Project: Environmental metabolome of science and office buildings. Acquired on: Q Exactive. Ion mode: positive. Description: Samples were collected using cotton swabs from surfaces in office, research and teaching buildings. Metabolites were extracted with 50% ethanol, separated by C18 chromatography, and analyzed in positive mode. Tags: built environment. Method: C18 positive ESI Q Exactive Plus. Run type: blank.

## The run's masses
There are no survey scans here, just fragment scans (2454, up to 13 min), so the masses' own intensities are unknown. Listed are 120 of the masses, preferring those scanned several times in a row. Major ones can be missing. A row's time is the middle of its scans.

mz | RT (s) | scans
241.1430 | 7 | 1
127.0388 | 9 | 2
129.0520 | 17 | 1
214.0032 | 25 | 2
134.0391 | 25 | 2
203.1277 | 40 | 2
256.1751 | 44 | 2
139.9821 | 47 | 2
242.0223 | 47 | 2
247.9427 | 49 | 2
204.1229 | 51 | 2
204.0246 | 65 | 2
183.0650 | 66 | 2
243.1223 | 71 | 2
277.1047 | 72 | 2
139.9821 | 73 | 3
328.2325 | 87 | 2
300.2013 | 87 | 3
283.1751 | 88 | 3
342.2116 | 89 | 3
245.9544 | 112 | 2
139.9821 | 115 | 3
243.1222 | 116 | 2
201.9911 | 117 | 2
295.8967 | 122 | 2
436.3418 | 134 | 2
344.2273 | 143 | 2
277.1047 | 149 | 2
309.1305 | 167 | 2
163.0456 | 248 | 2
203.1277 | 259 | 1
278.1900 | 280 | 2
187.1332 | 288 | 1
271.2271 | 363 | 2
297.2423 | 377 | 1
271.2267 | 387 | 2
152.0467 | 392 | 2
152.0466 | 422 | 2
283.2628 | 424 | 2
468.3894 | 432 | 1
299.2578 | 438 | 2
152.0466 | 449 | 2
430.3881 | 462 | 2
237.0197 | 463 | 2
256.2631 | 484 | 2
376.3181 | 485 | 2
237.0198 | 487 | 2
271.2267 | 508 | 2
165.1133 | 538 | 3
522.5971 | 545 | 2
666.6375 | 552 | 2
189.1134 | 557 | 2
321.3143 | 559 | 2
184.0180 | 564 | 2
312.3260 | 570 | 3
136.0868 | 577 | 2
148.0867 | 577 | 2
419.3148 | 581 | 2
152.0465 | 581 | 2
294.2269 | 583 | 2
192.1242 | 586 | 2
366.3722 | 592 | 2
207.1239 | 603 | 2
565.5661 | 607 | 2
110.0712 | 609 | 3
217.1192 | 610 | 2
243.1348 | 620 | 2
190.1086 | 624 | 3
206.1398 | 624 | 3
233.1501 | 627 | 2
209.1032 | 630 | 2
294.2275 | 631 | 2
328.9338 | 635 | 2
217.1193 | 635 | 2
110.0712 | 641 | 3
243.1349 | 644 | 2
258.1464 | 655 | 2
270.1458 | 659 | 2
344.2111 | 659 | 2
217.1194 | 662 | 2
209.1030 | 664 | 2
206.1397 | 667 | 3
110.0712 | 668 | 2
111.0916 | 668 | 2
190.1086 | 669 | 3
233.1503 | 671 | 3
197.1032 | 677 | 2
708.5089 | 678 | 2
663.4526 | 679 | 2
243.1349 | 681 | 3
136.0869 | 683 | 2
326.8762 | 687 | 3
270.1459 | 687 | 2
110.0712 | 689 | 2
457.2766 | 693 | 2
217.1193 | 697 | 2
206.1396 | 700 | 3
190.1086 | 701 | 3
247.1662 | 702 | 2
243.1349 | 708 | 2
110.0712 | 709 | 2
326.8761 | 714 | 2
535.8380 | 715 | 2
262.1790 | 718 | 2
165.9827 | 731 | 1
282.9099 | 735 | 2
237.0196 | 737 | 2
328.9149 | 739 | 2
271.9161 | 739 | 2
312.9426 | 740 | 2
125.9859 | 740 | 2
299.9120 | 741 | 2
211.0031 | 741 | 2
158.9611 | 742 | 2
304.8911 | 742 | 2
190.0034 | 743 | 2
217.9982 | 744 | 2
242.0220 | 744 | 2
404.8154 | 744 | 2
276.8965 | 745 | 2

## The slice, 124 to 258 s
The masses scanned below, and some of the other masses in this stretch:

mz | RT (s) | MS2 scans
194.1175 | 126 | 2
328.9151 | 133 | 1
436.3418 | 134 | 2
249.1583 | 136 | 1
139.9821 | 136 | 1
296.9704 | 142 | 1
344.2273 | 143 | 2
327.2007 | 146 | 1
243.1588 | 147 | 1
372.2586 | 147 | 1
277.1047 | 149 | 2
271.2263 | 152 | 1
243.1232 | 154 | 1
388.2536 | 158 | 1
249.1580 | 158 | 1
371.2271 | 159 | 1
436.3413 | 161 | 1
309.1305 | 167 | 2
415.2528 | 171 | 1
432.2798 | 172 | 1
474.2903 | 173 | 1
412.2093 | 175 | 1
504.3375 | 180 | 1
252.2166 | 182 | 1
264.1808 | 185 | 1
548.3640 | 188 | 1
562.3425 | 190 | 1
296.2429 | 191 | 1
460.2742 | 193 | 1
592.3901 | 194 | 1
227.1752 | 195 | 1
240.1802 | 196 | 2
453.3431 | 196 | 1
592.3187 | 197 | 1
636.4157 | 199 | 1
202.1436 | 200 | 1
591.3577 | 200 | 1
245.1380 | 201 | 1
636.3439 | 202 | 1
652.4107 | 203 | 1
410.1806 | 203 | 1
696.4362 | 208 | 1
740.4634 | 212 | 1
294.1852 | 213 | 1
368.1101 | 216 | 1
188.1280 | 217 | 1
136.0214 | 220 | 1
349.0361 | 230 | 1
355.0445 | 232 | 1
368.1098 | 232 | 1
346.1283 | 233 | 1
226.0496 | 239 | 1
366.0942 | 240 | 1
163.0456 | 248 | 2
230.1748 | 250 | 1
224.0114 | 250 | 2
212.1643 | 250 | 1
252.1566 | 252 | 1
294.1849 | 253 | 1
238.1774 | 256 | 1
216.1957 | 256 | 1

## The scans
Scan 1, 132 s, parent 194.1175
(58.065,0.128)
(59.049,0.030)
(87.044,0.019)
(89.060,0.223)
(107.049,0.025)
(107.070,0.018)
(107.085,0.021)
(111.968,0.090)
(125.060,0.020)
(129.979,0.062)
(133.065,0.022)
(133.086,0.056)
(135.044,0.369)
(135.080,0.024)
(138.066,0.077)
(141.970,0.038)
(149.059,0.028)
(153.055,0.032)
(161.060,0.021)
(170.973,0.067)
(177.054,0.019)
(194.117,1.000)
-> Ion formula C11H16NO2+; adduct and structure open. Estimated probability 1.00.
Structure candidates for C11H16NO2 [M]+, most likely first:
  (4-carboxyphenyl)methyl-trimethylazanium, C[N+](C)(C)Cc1ccc(C(=O)O)cc1: 15%
  other: 85%
Fragment ions:
  58.065 = C3H8N+
  59.049 = C3H7O+
  87.044 = C4H7O2+
  107.049 = C7H7O+
  107.085 = C8H11+
  125.060 = C7H9O2+
  133.065 = C9H9O+
  135.044 = C8H7O2+
  135.080 = C9H11O+
  149.059 = C9H9O2+
  194.117 = C11H16NO2+ (precursor)

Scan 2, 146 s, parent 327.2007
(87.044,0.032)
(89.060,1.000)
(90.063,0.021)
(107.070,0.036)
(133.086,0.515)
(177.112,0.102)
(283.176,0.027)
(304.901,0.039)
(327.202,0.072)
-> Best structure, with high confidence: heptaethylene glycol, OCCOCCOCCOCCOCCOCCOCCO (C14H30O8, [M+H]+). Estimated probability 0.98. Class: Organooxygen compounds.
Structure candidates for C14H30O8 [M+H]+, most likely first:
  heptaethylene glycol, OCCOCCOCCOCCOCCOCCOCCO: 98%
  other: 2%
Fragment ions:
  89.060 = C4H9O2+
  133.086 = C6H13O3+
  177.112 = C8H17O4+
  327.202 = C14H31O8+ (precursor)

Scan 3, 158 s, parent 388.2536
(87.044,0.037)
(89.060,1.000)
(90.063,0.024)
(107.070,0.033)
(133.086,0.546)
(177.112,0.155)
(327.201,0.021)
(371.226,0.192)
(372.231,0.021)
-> Best structure, with high confidence: Octaethylene glycol, OCCOCCOCCOCCOCCOCCOCCOCCO (C16H34O9, [M+NH4]+). Estimated probability 0.90. Class: Organooxygen compounds.
Structure candidates for C16H34O9 [M+NH4]+, most likely first:
  Octaethylene glycol, OCCOCCOCCOCCOCCOCCOCCOCCO: 90%
  other: 10%
Fragment ions:
  89.060 = C4H9O2+
  133.086 = C6H13O3+
  177.112 = C8H17O4+
  371.226 = C16H35O9+

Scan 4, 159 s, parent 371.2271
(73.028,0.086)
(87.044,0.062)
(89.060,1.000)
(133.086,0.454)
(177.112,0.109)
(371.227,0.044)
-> Comes out with scan 3, and the two masses fit one molecule, C16H34O9, as [M+NH4]+ there and [M+H]+ here. Best structure, with high confidence: Octaethylene glycol, OCCOCCOCCOCCOCCOCCOCCOCCO (C16H34O9, [M+H]+). Estimated probability 0.92.
Structure candidates for C16H34O9 [M+H]+, most likely first:
  Octaethylene glycol, OCCOCCOCCOCCOCCOCCOCCOCCO: 92%
  other: 8%
Fragment ions:
  73.028 = C3H5O2+
  87.044 = C4H7O2+
  89.060 = C4H9O2+
  133.086 = C6H13O3+
  177.112 = C8H17O4+
  371.227 = C16H35O9+ (precursor)

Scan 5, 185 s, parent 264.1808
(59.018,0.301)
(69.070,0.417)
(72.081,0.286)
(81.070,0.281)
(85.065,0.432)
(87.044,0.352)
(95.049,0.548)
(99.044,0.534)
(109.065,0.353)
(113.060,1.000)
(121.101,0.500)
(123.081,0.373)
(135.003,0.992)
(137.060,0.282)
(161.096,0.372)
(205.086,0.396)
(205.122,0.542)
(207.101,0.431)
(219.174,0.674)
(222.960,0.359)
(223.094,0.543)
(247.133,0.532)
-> Ion formula probably C12H26NO5+. This ion alone may not settle the call.

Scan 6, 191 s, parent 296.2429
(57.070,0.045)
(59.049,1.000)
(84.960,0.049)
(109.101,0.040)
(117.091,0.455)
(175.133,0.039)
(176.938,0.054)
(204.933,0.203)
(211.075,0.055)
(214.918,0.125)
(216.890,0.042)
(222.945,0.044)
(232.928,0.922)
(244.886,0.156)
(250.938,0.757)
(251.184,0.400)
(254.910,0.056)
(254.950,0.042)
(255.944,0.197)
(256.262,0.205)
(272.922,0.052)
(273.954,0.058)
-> C14H34NO5+; most likely C14H30O5 as [M+NH4]+. No structure assigned. Much of the strong signal is not assigned to this ion.

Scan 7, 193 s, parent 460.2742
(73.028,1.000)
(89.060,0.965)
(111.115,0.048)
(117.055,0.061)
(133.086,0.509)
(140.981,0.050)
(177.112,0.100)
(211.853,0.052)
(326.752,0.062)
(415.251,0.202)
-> C19H42NO11+; most likely C19H38O11 as [M+NH4]+. No structure assigned. Estimated probability 0.96. Class: Carboxylic acids and derivatives.
Structure candidates for C19H38O11 [M+NH4]+, most likely first:
  O=COCCOCCOCCOCCOCCOCCOCCOCCOCCO (in silico): 21%
  other: 79%
Fragment ions:
  73.028 = C3H5O2+
  89.060 = C4H9O2+
  117.055 = C5H9O3+
  133.086 = C6H13O3+
  177.112 = C8H17O4+

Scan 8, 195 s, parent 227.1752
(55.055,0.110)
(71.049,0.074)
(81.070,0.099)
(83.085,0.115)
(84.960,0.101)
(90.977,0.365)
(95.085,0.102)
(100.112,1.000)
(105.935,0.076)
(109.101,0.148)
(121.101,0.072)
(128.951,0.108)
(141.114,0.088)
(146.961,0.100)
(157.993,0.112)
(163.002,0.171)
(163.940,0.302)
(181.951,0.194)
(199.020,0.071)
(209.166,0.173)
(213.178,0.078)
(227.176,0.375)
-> Ion formula probably C12H23N2O2+.

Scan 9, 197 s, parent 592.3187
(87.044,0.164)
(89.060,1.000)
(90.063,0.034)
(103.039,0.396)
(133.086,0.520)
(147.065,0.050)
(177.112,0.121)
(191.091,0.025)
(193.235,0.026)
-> Ion formula probably C24H50NO15+. Estimated probability 0.64.
Fragment ions:
  87.044 = C4H7O2+
  89.060 = C4H9O2+
  103.039 = C4H7O3+
  133.086 = C6H13O3+
  147.065 = C6H11O4+
  177.112 = C8H17O4+

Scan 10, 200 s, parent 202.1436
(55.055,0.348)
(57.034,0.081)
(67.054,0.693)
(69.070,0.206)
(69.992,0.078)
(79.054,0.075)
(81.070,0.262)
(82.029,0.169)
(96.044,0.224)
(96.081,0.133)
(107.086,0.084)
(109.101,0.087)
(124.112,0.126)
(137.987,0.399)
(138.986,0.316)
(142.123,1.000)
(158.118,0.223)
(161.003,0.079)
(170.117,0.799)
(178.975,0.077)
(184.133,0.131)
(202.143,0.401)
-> C10H20NO3+; most likely C10H19NO3 as [M+H]+. No structure assigned. Estimated probability 0.85.
Fragment ions:
  55.055 = C4H7+
  57.034 = C3H5O+
  67.054 = C5H7+
  69.070 = C5H9+
  69.992 = C2NO2+
  79.054 = C6H7+
  81.070 = C6H9+
  82.029 = C4H4NO+
  96.044 = C5H6NO+
  96.081 = C6H10N+
  107.086 = C8H11+
  109.101 = C8H13+
  124.112 = C8H14N+
  142.123 = C8H16NO+
  158.118 = C8H16NO2+
  170.117 = C9H16NO2+
  184.133 = C10H18NO2+
  202.143 = C10H20NO3+ (precursor)

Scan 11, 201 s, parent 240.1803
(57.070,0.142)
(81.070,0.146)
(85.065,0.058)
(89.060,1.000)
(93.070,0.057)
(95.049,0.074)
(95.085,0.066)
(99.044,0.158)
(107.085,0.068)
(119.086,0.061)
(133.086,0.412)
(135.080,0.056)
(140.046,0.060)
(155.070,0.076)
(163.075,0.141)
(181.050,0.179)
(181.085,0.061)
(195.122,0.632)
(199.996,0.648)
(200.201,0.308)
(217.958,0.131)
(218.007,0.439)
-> C10H26NO5+; most likely C10H22O5 as [M+NH4]+. No structure assigned. Much of the strong signal is not assigned to this ion.

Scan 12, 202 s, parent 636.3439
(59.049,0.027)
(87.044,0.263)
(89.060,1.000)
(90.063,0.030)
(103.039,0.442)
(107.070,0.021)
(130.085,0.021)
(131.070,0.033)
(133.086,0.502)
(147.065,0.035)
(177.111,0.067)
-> C26H54NO16+; most likely C26H50O16 as [M+NH4]+. No structure assigned. Estimated probability 0.92. Class: Carboxylic acids and derivatives.
Structure candidates for C26H50O16 [M+NH4]+, most likely first:
  O=C(COCCOCC(=O)OCCOCCOCCOCCOCCO)OCCOCCOCCOCCOCCO (in silico): 9%
  O=C(COCCOCCOCCOCCOCCO)OCCOC(=O)COCCOCCOCCOCCOCCO (in silico): 3%
  other: 88%
Fragment ions:
  87.044 = C4H7O2+
  89.060 = C4H9O2+
  103.039 = C4H7O3+
  133.086 = C6H13O3+
  177.111 = C8H17O4+

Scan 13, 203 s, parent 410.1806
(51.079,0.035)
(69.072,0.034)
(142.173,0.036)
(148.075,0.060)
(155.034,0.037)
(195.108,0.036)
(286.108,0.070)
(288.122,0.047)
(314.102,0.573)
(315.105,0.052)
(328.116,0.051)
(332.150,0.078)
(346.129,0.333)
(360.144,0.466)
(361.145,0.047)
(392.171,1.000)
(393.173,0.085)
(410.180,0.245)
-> Ion formula probably C20H28NO8+. Estimated probability 0.64.
Fragment ions:
  148.075 = C9H10NO+
  288.122 = C16H18NO4+
  314.102 = C17H16NO5+
  332.150 = C18H22NO5+
  360.144 = C19H22NO6+
  392.171 = C20H26NO7+
  410.180 = C20H28NO8+ (precursor)

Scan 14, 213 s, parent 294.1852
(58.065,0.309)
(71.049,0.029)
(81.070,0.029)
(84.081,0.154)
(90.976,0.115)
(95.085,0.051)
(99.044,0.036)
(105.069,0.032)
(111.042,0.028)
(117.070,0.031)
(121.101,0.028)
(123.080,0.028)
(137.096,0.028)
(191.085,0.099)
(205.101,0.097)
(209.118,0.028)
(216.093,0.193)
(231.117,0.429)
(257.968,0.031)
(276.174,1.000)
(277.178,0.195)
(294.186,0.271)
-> [M+H]+ of C20H23NO, probably E-10-Hydroxyamitriptyline, CN(C)CCC=C1c2ccccc2CC(O)c2ccccc21. Estimated probability 0.71. Class: Dibenzocycloheptenes.
Structure candidates for C20H23NO [M+H]+, most likely first:
  E-10-Hydroxyamitriptyline, CN(C)CCC=C1c2ccccc2CC(O)c2ccccc21: 71%
  CN(C)CCCC1(O)c2ccccc2C=Cc2ccccc21: 5%
  other: 24%
Fragment ions:
  58.065 = C3H8N+ dimethyliminium
  84.081 = C5H10N+
  95.085 = C7H11+
  191.085 = C15H11+
  205.101 = C16H13+
  216.093 = C17H12+•
  231.117 = C18H15+
  276.174 = C20H22N+
  294.186 = C20H24NO+ (precursor)

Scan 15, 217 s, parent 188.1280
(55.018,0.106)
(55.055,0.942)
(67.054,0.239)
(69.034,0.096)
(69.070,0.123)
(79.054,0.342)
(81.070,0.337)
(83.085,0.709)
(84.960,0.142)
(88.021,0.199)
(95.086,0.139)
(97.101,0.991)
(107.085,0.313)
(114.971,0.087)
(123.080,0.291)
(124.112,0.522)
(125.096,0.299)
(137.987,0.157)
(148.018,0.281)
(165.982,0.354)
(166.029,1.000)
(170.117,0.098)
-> C9H18NO3+; most likely C9H17NO3 as [M+H]+. No structure assigned. Estimated probability 0.82.
Structure candidates for C9H17NO3 [M+H]+, most likely first:
  9-amino-9-oxononanoic acid, NC(=O)CCCCCCCC(=O)O: 12%
  other: 88%
Fragment ions:
  55.018 = C3H3O+
  55.055 = C4H7+
  67.054 = C5H7+
  69.034 = C4H5O+
  69.070 = C5H9+
  79.054 = C6H7+
  81.070 = C6H9+
  83.085 = C6H11+
  95.086 = C7H11+
  97.101 = C7H13+
  107.085 = C8H11+
  123.080 = C8H11O+
  124.112 = C8H14N+
  125.096 = C8H13O+
  170.117 = C9H16NO2+

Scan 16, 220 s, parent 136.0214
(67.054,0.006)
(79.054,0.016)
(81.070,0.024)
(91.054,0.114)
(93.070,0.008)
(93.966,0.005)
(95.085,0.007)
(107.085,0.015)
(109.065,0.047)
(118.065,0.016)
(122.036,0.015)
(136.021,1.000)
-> Not annotated.

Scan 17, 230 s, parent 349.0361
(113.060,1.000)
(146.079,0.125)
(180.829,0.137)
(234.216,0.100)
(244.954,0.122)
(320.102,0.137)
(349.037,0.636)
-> [M+K]+ of C12H14N4O4S; a weak lead is Sulfadimethoxine, COc1cc(NS(=O)(=O)c2ccc(N)cc2)nc(OC)n1 or something close to it. This ion alone may not settle the call. Estimated probability 0.60.
Fragment ions:
  113.060 = C6H9O2+
  349.037 = C12H14KN4O4S+ (precursor)

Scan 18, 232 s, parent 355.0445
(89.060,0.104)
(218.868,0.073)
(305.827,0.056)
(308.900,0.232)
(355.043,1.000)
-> Elutes with scan 17, and together they fit one molecule, C12H14N4O4S, as [M+K]+ there and [M+2Na-H]+ here. Without that clue: Reads as inorganic or metal-containing ion. Estimated probability 0.65.

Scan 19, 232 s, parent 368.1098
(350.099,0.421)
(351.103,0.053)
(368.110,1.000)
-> Ion formula probably C18H19NNaO6+. This scan alone may not settle the call. Estimated probability 0.79.
Fragment ions:
  350.099 = C18H17NNaO5+
  368.110 = C18H19NNaO6+ (precursor)

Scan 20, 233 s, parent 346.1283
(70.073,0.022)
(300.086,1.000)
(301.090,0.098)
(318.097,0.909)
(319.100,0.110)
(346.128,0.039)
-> C18H20NO6+; most likely C18H19NO6 as [M+H]+. No structure assigned. Estimated probability 0.95.
Fragment ions:
  300.086 = C16H14NO5+
  318.097 = C16H16NO6+
  346.128 = C18H20NO6+ (precursor)

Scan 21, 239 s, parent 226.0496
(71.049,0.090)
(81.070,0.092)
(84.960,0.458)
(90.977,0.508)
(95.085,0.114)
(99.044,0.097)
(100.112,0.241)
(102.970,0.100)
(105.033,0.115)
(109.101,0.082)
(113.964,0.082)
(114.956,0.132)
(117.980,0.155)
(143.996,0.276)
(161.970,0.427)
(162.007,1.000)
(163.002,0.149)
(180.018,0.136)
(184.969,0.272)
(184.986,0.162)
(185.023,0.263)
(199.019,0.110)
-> By mass alone: 71.049 C4H7O+.

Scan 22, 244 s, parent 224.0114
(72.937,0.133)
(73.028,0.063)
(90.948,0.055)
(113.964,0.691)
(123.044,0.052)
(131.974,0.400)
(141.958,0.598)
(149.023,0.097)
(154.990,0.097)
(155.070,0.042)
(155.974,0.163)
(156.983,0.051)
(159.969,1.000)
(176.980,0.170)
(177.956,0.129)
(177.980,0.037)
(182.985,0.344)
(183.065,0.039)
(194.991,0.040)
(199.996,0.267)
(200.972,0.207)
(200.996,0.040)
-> Reads as inorganic or metal-containing ion. Estimated probability 0.80.

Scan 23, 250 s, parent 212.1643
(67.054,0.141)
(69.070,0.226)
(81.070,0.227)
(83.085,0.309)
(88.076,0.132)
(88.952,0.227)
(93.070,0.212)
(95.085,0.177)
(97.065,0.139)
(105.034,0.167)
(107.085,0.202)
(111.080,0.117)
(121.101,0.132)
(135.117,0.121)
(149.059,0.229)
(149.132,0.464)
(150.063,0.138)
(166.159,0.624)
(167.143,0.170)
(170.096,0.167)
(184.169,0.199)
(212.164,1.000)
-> Ion formula C12H22NO2+; adduct and structure open. Estimated probability 0.99.
Fragment ions:
  67.054 = C5H7+
  69.070 = C5H9+
  81.070 = C6H9+
  83.085 = C6H11+
  88.076 = C4H10NO+
  93.070 = C7H9+
  95.085 = C7H11+
  97.065 = C6H9O+
  105.034 = C7H5O+
  107.085 = C8H11+
  111.080 = C7H11O+
  121.101 = C9H13+
  135.117 = C10H15+
  149.132 = C11H17+
  166.159 = C11H20N+
  167.143 = C11H19O+
  184.169 = C11H22NO+
  212.164 = C12H22NO2+ (precursor)

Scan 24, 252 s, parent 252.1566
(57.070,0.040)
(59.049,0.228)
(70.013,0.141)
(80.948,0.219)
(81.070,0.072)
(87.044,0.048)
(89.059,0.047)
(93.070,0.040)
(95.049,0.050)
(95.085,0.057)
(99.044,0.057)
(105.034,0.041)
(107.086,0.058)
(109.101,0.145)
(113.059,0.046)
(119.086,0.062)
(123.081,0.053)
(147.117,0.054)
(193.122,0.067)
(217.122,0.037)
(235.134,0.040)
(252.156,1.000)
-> C12H23NNaO3+; most likely C12H23NO3 as [M+Na]+. No structure assigned. Estimated probability 0.92. Class: Fatty Acyls. This ion alone may not settle the call.
Fragment ions:
  57.070 = C4H9+
  59.049 = C3H7O+
  81.070 = C6H9+
  87.044 = C4H7O2+
  93.070 = C7H9+
  95.049 = C6H7O+
  95.085 = C7H11+
  99.044 = C5H7O2+
  105.034 = C7H5O+
  107.086 = C8H11+
  109.101 = C8H13+
  113.059 = C6H9O2+
  119.086 = C9H11+
  123.081 = C8H11O+
  147.117 = C11H15+
  193.122 = C12H17O2+
  252.156 = C12H23NNaO3+ (precursor)

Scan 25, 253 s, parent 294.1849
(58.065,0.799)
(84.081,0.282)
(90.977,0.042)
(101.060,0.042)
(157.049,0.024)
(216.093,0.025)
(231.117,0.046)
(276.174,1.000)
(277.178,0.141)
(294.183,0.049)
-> [M+H]+ of C20H23NO; best candidate, uncertain: E-10-Hydroxyamitriptyline, CN(C)CCC=C1c2ccccc2CC(O)c2ccccc21. Estimated probability 0.69. Class: Dibenzocycloheptenes.
Structure candidates for C20H23NO [M+H]+, most likely first:
  E-10-Hydroxyamitriptyline, CN(C)CCC=C1c2ccccc2CC(O)c2ccccc21: 69%
  CN(C)CCCC1(O)c2ccccc2C=Cc2ccccc21: 7%
  other: 24%
Fragment ions:
  58.065 = C3H8N+
  84.081 = C5H10N+
  231.117 = C18H15+
  276.174 = C20H22N+
  294.183 = C20H24NO+ (precursor)

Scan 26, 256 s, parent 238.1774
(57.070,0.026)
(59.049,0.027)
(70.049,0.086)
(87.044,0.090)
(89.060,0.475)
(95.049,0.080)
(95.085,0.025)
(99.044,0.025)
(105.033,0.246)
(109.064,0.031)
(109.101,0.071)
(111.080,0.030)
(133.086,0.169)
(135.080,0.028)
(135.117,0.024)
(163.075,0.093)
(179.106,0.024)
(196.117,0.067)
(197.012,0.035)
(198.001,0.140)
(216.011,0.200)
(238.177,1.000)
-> Ion formula C12H25NNaO2+; adduct and structure open. This ion alone may not settle the call. Estimated probability 0.98.
Fragment ions:
  57.070 = C4H9+
  59.049 = C3H7O+
  87.044 = C4H7O2+
  95.049 = C6H7O+
  95.085 = C7H11+
  99.044 = C5H7O2+
  109.064 = C7H9O+
  109.101 = C8H13+
  111.080 = C7H11O+
  135.117 = C10H15+
  238.177 = C12H25NNaO2+ (precursor)

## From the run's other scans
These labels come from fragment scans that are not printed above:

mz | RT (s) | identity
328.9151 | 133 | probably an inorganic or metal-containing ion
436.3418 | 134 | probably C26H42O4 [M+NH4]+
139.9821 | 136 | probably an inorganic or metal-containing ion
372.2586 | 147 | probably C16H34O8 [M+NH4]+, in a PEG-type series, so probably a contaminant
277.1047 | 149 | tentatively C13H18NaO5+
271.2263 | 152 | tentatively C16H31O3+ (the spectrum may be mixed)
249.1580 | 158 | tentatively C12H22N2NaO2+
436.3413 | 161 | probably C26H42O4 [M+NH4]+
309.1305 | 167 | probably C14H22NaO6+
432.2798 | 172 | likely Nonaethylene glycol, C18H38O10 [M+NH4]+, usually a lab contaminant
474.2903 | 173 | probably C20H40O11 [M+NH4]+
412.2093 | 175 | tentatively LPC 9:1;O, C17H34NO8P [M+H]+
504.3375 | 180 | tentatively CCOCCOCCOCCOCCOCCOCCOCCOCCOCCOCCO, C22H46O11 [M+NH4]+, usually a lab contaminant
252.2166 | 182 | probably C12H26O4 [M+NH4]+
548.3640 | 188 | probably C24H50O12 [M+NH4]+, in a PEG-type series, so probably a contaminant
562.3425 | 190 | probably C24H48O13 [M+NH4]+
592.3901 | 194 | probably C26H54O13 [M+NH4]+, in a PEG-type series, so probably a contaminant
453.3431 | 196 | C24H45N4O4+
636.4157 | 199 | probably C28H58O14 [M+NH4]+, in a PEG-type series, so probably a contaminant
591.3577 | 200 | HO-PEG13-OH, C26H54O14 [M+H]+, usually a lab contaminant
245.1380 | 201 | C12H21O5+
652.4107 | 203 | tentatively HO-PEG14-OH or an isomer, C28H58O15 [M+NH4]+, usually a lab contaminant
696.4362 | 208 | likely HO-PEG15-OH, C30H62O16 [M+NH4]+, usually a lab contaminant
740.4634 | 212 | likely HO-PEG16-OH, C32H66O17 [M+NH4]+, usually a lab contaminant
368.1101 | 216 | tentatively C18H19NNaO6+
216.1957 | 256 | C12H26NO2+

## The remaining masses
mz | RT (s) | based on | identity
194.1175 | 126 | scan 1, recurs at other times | C11H16NO2+ (perhaps background, or a peak's tail)
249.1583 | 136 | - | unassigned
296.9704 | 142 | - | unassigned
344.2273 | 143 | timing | probably [M+NH4]+ of the molecule that gives 327.2007 (heptaethylene glycol), usually a lab contaminant
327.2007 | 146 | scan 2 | heptaethylene glycol, C14H30O8 [M+H]+, usually a lab contaminant
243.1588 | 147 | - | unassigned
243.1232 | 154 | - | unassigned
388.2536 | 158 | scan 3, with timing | probably [M+NH4]+ of the molecule that gives 371.2271 (Octaethylene glycol), usually a lab contaminant
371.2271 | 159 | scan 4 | Octaethylene glycol, C16H34O9 [M+H]+, usually a lab contaminant
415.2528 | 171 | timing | probably [M+H]+ of the molecule that gives 432.2798 (likely Nonaethylene glycol), usually a lab contaminant
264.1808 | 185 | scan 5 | tentatively C12H26NO5+
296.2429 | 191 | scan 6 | probably C14H30O5 [M+NH4]+ (the spectrum may be mixed)
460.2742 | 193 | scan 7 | probably C19H38O11 [M+NH4]+
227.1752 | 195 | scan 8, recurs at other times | tentatively C12H23N2O2+ (perhaps background, or a peak's tail)
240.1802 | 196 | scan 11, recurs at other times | probably C10H22O5 [M+NH4]+ (the spectrum may be mixed) (perhaps background, or a peak's tail)
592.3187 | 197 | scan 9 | tentatively C24H50NO15+
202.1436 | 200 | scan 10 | probably C10H19NO3 [M+H]+
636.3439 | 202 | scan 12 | probably C26H50O16 [M+NH4]+
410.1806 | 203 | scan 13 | tentatively C20H28NO8+
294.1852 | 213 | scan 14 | likely E-10-Hydroxyamitriptyline, C20H23NO [M+H]+
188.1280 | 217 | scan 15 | probably C9H17NO3 [M+H]+
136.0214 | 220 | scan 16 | unassigned
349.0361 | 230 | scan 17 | tentatively Sulfadimethoxine or an isomer, C12H14N4O4S [M+K]+, often an added standard
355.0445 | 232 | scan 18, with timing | probably [M+2Na-H]+ of the molecule that gives 349.0361 (tentatively Sulfadimethoxine or an isomer), often an added standard
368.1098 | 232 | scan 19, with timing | probably [M+Na]+ of the molecule that gives 346.1283 (C18H19NO6)
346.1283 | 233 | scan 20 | probably C18H19NO6 [M+H]+
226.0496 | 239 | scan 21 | unassigned
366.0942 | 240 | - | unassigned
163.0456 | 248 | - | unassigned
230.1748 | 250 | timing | probably [M+H]+ of the molecule that gives 252.1566 (C12H23NO3)
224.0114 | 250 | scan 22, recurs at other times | probably an inorganic or metal-containing ion (perhaps background, or a peak's tail)
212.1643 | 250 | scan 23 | C12H22NO2+
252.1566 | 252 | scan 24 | probably C12H23NO3 [M+Na]+
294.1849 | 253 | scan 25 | tentatively E-10-Hydroxyamitriptyline, C20H23NO [M+H]+
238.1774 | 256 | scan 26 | probably C12H25NNaO2+

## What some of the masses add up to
- At 146 s, 2 masses probably come from one molecule, heptaethylene glycol (C14H30O8), usually a lab contaminant: 327.2007 [M+H]+ and 344.2273 [M+NH4]+.
- At 159 s, 2 masses probably come from one molecule, Octaethylene glycol (C16H34O9), usually a lab contaminant: 371.2271 [M+H]+ and 388.2536 [M+NH4]+.
- At 172 s, 2 masses probably come from one molecule, likely Nonaethylene glycol (C18H38O10), usually a lab contaminant: 432.2798 [M+NH4]+ and 415.2528 [M+H]+.
- At 230 s, 2 masses probably come from one molecule, tentatively Sulfadimethoxine or an isomer (C12H14N4O4S), often an added standard: 349.0361 [M+K]+ and 355.0445 [M+2Na-H]+.
- At 233 s, 2 masses probably come from one molecule, C18H19NO6: 346.1283 [M+H]+ and 368.1098 [M+Na]+.
- At 252 s, 2 masses probably come from one molecule, C12H23NO3: 252.1566 [M+Na]+ and 230.1748 [M+H]+.